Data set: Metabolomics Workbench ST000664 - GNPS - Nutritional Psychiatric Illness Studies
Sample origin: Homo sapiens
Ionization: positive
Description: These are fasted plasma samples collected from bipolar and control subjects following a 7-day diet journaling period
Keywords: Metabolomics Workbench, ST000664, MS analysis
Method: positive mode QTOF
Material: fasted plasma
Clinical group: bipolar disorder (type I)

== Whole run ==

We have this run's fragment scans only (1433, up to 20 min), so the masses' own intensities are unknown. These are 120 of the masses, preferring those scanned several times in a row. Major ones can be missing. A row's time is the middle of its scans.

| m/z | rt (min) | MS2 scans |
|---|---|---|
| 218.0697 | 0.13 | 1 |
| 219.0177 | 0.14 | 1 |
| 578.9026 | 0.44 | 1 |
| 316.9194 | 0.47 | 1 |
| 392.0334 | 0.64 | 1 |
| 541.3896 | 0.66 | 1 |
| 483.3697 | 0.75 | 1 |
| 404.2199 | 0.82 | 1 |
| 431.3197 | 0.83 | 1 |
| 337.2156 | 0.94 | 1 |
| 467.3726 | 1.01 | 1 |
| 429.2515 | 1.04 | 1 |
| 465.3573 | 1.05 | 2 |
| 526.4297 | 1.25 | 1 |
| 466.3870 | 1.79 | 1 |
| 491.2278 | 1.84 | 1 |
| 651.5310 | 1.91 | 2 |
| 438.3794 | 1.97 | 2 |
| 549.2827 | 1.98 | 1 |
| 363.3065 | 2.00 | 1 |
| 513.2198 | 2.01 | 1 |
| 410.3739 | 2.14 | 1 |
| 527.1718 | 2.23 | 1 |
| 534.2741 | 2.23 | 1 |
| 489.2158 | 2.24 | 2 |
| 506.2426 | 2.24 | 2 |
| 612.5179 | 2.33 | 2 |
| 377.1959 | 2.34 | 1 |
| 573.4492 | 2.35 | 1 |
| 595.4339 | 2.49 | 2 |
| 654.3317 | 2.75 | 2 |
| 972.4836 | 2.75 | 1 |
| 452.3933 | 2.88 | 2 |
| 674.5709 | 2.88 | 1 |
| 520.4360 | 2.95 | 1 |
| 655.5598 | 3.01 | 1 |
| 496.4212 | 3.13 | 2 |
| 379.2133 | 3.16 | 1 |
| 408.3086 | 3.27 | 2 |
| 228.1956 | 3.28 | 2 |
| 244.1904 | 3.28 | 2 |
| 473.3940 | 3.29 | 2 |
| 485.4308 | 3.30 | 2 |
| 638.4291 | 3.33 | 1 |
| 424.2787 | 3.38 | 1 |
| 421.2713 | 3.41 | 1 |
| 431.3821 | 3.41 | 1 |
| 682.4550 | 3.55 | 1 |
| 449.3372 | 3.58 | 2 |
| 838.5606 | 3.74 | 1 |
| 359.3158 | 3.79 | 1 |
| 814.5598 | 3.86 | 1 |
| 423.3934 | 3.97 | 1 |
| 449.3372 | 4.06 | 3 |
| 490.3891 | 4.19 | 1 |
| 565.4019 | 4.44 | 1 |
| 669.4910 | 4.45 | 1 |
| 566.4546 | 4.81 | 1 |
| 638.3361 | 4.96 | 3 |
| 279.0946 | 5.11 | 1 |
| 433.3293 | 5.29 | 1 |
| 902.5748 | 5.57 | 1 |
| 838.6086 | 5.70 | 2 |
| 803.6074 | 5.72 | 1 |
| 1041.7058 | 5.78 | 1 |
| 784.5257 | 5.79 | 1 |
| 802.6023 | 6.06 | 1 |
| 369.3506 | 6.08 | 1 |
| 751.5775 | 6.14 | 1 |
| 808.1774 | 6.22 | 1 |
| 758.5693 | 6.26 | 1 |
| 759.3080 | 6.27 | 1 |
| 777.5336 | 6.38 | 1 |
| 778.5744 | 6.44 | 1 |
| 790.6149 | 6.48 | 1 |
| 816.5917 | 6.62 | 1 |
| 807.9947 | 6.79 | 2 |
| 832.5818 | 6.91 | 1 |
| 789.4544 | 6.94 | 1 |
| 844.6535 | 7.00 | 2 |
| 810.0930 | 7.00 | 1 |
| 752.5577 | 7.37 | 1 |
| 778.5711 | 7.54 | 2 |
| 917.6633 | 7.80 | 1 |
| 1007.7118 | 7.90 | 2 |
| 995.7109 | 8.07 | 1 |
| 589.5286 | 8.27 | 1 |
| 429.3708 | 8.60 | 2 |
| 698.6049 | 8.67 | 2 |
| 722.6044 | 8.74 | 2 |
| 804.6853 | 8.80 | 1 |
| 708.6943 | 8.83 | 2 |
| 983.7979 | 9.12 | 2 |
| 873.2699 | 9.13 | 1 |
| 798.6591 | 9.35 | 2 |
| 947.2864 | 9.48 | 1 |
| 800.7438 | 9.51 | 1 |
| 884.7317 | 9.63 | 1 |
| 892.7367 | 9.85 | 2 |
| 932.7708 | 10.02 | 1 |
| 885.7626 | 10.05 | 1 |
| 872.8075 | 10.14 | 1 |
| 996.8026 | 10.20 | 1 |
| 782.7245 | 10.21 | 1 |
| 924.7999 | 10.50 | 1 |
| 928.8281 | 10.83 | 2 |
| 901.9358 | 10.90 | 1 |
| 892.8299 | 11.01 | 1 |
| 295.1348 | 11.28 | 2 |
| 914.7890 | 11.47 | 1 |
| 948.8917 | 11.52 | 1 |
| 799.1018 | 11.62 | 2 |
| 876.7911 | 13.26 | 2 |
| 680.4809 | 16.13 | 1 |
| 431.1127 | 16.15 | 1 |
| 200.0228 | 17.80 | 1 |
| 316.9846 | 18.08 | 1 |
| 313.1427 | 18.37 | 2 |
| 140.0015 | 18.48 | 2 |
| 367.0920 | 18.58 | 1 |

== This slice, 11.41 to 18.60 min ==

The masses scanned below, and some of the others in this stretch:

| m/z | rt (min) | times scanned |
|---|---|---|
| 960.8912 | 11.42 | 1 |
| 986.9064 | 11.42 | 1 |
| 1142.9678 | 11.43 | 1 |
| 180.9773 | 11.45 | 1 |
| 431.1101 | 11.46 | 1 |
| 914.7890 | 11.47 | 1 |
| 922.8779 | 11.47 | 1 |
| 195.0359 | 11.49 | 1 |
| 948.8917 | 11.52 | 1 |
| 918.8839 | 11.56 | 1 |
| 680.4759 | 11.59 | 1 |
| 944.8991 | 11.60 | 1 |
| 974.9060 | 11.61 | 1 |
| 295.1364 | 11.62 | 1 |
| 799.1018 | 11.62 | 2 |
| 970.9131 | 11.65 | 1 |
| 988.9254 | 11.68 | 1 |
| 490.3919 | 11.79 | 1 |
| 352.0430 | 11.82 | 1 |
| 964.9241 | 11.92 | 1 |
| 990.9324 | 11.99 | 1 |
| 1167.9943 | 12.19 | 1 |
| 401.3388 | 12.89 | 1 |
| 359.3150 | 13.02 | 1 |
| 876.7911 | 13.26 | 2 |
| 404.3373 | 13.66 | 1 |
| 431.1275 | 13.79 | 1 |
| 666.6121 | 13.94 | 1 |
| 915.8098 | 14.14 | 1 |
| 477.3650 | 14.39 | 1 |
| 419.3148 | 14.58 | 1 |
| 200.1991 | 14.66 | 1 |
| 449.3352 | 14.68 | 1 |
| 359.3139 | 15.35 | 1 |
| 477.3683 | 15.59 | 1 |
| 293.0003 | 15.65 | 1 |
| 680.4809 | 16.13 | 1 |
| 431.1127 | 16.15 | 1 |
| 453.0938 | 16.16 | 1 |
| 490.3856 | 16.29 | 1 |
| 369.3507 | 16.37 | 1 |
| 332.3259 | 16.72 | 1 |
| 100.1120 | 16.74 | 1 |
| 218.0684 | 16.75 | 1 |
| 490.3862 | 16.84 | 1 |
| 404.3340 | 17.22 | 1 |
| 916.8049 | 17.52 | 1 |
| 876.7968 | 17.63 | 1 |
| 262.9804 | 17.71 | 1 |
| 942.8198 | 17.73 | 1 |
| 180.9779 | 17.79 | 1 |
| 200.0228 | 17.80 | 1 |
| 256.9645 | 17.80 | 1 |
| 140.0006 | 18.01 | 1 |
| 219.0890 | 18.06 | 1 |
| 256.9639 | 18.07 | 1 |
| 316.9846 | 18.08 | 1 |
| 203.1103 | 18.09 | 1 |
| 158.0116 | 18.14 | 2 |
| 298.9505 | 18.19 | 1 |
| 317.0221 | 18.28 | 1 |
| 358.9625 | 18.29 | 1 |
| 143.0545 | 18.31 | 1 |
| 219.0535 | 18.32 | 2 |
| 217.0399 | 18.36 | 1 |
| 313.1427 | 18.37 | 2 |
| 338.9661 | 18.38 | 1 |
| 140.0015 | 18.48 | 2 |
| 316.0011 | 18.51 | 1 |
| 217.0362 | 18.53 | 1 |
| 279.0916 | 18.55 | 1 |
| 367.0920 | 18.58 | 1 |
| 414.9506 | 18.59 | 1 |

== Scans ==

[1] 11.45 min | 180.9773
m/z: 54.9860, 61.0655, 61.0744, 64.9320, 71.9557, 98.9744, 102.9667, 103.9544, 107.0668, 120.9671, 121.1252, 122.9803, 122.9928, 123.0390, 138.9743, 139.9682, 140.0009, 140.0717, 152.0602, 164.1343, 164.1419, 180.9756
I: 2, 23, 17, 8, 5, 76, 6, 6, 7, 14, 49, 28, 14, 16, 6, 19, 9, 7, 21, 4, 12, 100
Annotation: Reads as inorganic or metal-containing ion. This scan alone may not settle the call. Confidence 0.76.

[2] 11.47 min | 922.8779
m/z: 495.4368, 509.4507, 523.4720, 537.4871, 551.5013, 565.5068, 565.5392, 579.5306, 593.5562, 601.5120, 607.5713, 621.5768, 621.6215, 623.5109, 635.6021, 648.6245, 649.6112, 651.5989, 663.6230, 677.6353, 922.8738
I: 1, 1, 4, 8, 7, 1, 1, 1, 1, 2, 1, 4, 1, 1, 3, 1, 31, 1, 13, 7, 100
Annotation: Formula only (level 4): ion C58H116NO6+; adduct uncertain.
Fragment ions:
  922.8738 precursor
  649.6112 C42H81O4+
  635.6021 C41H79O4+
  551.5013 C35H67O4+
  537.4871 C34H65O4+
  523.4720 C33H63O4+

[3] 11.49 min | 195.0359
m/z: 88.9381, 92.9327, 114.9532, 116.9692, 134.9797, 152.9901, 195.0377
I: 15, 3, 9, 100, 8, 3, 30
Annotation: Reads as inorganic or metal-containing ion. Confidence 0.80.

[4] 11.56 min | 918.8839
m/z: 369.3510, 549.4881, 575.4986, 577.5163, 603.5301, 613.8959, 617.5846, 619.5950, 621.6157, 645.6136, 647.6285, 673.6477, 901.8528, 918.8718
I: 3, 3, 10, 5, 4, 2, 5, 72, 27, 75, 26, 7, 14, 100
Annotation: Ion formula probably C59H116NO5+. This scan alone may not settle the call.

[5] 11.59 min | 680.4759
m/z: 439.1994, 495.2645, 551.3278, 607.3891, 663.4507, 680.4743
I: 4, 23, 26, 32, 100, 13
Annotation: Ion formula C42H67NO4P+; adduct and structure open.

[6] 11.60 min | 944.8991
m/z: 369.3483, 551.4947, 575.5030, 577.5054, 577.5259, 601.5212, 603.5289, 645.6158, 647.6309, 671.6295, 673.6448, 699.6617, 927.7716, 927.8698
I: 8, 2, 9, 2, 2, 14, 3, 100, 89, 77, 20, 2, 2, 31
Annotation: Ion formula probably C61H118NO5+. Another ion of the same compound would help confirm this.

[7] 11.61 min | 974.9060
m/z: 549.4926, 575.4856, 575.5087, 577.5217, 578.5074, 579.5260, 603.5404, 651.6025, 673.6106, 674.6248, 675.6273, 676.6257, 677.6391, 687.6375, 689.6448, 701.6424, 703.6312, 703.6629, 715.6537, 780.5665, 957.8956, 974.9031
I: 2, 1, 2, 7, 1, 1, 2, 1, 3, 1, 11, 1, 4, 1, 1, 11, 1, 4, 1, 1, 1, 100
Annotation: triacylglycerol; TG 59:2; C62H116O6; [M+NH4]+.
Fragment ions:
  974.9031 precursor
  703.6629 C46H87O4+
  701.6424 C46H85O4+
  689.6448 C45H85O4+
  676.6257 C43H82NO4+
  675.6273 C44H83O4+
  674.6248 C44H82O4+•
  673.6106 C44H81O4+
  603.5404 C39H71O4+
  577.5217 C37H69O4+
  575.5087 C37H67O4+
  549.4926 C35H65O4+

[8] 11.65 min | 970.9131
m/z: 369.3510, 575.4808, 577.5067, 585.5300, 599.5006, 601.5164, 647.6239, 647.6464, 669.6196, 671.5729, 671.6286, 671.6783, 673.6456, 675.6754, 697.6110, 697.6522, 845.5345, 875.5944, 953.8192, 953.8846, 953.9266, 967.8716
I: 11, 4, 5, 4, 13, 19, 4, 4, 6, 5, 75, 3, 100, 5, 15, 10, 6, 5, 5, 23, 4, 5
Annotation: Ion formula probably C63H120NO5+. This scan alone may not settle the call.

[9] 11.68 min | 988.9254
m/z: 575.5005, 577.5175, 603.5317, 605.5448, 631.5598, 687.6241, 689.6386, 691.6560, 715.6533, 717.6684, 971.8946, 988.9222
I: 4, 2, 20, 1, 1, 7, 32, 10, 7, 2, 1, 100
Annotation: Ion formula probably C63H122NO6+. The call may need more than this one scan.

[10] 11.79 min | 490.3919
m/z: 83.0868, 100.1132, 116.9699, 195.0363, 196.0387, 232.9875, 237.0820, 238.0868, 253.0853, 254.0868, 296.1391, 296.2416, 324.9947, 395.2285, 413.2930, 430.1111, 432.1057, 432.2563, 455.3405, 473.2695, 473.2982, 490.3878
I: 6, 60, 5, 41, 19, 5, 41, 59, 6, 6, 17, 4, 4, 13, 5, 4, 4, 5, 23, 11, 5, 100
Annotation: By mass alone: 100.1132 C6H14N+, 83.0868 C6H11+. Tentative formulas, best first: C27H56NO4S+, score 0.31.

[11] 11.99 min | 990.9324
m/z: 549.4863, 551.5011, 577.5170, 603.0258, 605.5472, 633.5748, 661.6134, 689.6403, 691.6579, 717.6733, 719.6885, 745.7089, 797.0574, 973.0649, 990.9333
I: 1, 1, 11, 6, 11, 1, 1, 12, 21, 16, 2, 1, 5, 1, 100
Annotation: C63H120O6, [M+NH4]+: TG 60:1 or an isomer (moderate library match). Sum composition; the individual chains are not resolved. Class: triacylglycerol.
Fragment ions:
  717.6733 C47H89O4+
  691.6579 C45H87O4+
  661.6134 C43H81O4+
  577.5170 C37H69O4+
  549.4863 C35H65O4+

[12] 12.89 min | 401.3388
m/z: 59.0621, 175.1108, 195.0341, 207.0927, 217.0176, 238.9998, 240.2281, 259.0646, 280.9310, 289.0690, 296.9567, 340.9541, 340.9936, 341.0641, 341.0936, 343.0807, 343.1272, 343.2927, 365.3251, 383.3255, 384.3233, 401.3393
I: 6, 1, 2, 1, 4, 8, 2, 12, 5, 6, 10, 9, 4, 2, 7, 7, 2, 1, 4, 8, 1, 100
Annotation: Unassigned.

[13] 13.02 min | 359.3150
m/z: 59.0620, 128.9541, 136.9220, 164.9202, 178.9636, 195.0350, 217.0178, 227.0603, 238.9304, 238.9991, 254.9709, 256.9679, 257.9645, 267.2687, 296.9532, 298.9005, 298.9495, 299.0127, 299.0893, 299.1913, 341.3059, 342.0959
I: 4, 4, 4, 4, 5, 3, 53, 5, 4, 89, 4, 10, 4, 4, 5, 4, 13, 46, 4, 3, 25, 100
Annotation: Ion formula C21H43O4+; adduct and structure open.

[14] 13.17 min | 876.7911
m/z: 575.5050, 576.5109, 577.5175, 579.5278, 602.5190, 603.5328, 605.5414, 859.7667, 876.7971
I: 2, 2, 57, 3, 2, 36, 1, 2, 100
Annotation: Ion formula probably C55H104NO6+.

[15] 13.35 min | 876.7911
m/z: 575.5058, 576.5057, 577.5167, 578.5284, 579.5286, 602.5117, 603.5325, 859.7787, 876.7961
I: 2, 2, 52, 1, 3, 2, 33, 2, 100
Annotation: Ion formula C55H104NO6+; adduct and structure open. The selected precursor is its M+2 isotope peak.

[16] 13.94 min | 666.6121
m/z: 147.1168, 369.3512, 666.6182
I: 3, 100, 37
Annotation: Ion formula probably C45H80NO2+. This scan alone may not settle the call. Confidence 0.59.
Fragment ions:
  666.6182 precursor
  369.3512 C27H45+

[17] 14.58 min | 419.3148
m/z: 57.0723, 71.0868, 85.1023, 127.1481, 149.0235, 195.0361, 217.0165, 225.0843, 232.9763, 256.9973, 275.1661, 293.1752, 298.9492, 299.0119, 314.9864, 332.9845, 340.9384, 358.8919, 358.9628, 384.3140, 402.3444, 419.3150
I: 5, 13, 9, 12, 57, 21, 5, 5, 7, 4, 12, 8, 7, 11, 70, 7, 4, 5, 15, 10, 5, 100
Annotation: Ion formula C26H43O4+; adduct and structure open.

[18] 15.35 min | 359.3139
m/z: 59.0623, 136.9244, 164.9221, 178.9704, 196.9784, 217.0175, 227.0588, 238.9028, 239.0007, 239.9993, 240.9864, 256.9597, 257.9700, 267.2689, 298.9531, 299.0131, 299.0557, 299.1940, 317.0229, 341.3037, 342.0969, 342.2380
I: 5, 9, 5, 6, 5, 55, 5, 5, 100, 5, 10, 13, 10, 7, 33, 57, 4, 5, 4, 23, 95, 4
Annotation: Ion formula C21H43O4+; adduct and structure open. This scan alone may not settle the call.

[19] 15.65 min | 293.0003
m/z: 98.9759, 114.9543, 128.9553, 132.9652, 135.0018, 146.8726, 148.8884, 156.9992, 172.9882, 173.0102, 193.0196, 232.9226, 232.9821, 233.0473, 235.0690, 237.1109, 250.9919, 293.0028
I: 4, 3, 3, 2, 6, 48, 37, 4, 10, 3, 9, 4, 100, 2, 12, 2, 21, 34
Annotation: Reads as inorganic or metal-containing ion. Confidence 0.80.

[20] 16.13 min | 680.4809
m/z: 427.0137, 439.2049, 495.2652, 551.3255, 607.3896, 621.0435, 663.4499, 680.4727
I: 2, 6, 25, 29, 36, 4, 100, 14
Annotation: Ion formula probably C42H67NO4P+. Another ion of the same compound would help confirm this.

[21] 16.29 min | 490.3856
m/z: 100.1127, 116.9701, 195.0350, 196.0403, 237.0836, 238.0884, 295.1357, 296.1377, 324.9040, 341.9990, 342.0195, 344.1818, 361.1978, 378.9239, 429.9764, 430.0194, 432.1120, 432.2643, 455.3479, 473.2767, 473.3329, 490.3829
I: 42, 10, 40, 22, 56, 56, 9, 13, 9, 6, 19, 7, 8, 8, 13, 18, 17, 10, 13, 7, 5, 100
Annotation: By mass alone: 100.1127 C6H14N+.

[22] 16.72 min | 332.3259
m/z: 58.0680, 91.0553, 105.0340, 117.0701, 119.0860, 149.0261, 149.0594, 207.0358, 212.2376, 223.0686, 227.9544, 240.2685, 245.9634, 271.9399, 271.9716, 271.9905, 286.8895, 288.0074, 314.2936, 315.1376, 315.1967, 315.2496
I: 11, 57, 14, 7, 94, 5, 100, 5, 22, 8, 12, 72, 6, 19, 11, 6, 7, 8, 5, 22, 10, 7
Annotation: By mass alone: 119.0860 C9H11+, 117.0701 C9H9+, 91.0553 C7H7+. Often a marker: 91.0553 (benzyl or tropylium); isomers are possible.

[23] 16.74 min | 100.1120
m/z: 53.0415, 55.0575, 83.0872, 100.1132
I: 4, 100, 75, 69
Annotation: Ion formula C6H14N+; adduct and structure open.

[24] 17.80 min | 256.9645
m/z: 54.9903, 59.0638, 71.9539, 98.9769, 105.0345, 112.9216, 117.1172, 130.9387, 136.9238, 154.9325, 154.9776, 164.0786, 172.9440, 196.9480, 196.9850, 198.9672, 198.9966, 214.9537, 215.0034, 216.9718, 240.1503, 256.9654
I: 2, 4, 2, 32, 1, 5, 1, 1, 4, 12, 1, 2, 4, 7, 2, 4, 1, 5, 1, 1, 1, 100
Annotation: Reads as inorganic or metal-containing ion. Confidence 0.80.

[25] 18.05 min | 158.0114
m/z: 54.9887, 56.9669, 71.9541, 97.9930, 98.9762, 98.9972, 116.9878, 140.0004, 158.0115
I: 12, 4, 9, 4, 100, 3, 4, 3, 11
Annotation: Reads as inorganic or metal-containing ion. Confidence 0.80.

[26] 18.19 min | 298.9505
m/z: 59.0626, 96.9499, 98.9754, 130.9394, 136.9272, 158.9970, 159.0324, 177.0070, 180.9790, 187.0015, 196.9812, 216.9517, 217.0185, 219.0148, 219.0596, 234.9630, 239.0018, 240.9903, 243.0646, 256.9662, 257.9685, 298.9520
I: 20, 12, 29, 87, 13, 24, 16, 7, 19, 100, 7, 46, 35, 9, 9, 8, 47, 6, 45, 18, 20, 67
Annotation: Reads as inorganic or metal-containing ion. Confidence 0.80.

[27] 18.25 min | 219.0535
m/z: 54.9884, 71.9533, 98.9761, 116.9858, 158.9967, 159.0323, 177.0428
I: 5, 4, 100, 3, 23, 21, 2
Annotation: Reads as metal adduct ion. Confidence 0.60.

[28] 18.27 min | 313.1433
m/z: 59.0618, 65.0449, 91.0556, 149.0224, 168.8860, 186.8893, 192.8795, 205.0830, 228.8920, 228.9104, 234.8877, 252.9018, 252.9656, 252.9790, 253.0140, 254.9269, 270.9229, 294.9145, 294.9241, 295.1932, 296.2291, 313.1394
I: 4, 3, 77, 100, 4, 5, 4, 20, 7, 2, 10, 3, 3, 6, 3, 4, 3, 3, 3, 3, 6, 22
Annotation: Ion formula C19H21O4+; adduct and structure open. This scan alone may not settle the call.

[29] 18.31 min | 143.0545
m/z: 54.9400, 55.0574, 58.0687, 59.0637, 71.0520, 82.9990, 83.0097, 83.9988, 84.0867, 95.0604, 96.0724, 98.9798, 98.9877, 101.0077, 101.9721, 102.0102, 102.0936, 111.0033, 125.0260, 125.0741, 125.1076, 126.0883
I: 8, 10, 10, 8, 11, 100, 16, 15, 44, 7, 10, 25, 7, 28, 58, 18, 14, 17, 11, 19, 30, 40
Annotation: Precursor loses C3H6 to 101.0077.

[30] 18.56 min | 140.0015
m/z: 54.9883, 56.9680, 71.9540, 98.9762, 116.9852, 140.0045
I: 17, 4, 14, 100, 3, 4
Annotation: Reads as inorganic or metal-containing ion. Confidence 0.80.

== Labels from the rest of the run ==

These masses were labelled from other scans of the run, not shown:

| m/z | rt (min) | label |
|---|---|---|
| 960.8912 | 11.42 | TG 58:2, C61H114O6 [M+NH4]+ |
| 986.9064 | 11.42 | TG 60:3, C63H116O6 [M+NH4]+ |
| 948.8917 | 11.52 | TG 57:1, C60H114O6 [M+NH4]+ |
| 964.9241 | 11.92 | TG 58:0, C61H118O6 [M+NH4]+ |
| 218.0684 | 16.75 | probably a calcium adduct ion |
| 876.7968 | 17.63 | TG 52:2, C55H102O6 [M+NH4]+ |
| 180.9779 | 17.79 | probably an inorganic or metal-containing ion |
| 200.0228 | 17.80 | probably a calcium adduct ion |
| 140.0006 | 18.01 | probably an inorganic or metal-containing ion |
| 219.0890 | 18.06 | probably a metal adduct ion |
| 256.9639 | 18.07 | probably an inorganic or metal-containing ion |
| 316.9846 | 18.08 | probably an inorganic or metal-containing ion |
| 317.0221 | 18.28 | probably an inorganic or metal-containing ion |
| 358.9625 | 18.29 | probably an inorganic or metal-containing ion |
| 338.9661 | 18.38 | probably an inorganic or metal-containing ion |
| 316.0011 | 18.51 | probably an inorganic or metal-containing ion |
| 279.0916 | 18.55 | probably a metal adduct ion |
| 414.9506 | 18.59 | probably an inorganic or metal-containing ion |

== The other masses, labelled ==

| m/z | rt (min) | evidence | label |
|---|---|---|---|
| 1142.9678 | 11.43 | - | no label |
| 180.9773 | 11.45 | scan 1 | probably an inorganic or metal-containing ion |
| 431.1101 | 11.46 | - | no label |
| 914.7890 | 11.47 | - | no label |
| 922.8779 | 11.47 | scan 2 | C58H116NO6+ |
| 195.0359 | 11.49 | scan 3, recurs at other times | probably an inorganic or metal-containing ion (perhaps background, or a peak's tail) |
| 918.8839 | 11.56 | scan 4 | tentatively C59H116NO5+ |
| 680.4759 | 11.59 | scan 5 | probably C42H67NO4P+ |
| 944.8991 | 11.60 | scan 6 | tentatively C61H118NO5+ |
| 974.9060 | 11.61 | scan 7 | TG 59:2, C62H116O6 [M+NH4]+ |
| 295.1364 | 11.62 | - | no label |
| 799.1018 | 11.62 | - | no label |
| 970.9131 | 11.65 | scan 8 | tentatively C63H120NO5+ |
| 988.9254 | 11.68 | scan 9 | tentatively C63H122NO6+ |
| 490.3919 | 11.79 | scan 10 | no label |
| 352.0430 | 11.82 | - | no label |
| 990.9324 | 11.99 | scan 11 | tentatively TG 60:1 or an isomer, C63H120O6 [M+NH4]+ |
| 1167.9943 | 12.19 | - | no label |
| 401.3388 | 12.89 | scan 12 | no label |
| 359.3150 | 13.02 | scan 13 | probably C21H43O4+ |
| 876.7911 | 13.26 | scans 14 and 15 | perhaps an isotope peak of C55H104NO6+ |
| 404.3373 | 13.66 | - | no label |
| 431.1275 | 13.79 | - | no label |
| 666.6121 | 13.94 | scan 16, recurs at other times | tentatively C45H80NO2+ (perhaps background, or a peak's tail) |
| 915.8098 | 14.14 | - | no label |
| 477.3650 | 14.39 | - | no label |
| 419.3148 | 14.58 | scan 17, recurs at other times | probably C26H43O4+ (perhaps background, or a peak's tail) |
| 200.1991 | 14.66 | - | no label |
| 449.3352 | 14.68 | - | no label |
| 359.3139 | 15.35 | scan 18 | probably C21H43O4+ |
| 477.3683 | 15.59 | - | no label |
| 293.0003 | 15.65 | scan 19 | probably an inorganic or metal-containing ion |
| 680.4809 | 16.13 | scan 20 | tentatively C42H67NO4P+ |
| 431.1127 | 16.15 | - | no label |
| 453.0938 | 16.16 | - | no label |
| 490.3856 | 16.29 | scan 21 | no label |
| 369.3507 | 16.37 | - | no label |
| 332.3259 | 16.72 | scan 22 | no label |
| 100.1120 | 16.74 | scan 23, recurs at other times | probably C6H14N+ (perhaps background, or a peak's tail) |
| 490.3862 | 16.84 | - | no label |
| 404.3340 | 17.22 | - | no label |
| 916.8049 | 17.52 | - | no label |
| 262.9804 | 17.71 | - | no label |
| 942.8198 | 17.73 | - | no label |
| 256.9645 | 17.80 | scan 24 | probably an inorganic or metal-containing ion |
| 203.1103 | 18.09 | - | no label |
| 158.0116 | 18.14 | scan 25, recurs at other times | probably an inorganic or metal-containing ion (perhaps background, or a peak's tail) |
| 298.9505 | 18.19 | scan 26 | probably an inorganic or metal-containing ion |
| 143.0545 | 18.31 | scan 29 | no label |
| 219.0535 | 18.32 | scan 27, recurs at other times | probably a metal adduct ion (perhaps background, or a peak's tail) |
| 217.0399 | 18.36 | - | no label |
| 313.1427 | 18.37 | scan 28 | probably C19H21O4+ |
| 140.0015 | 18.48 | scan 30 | probably an inorganic or metal-containing ion |
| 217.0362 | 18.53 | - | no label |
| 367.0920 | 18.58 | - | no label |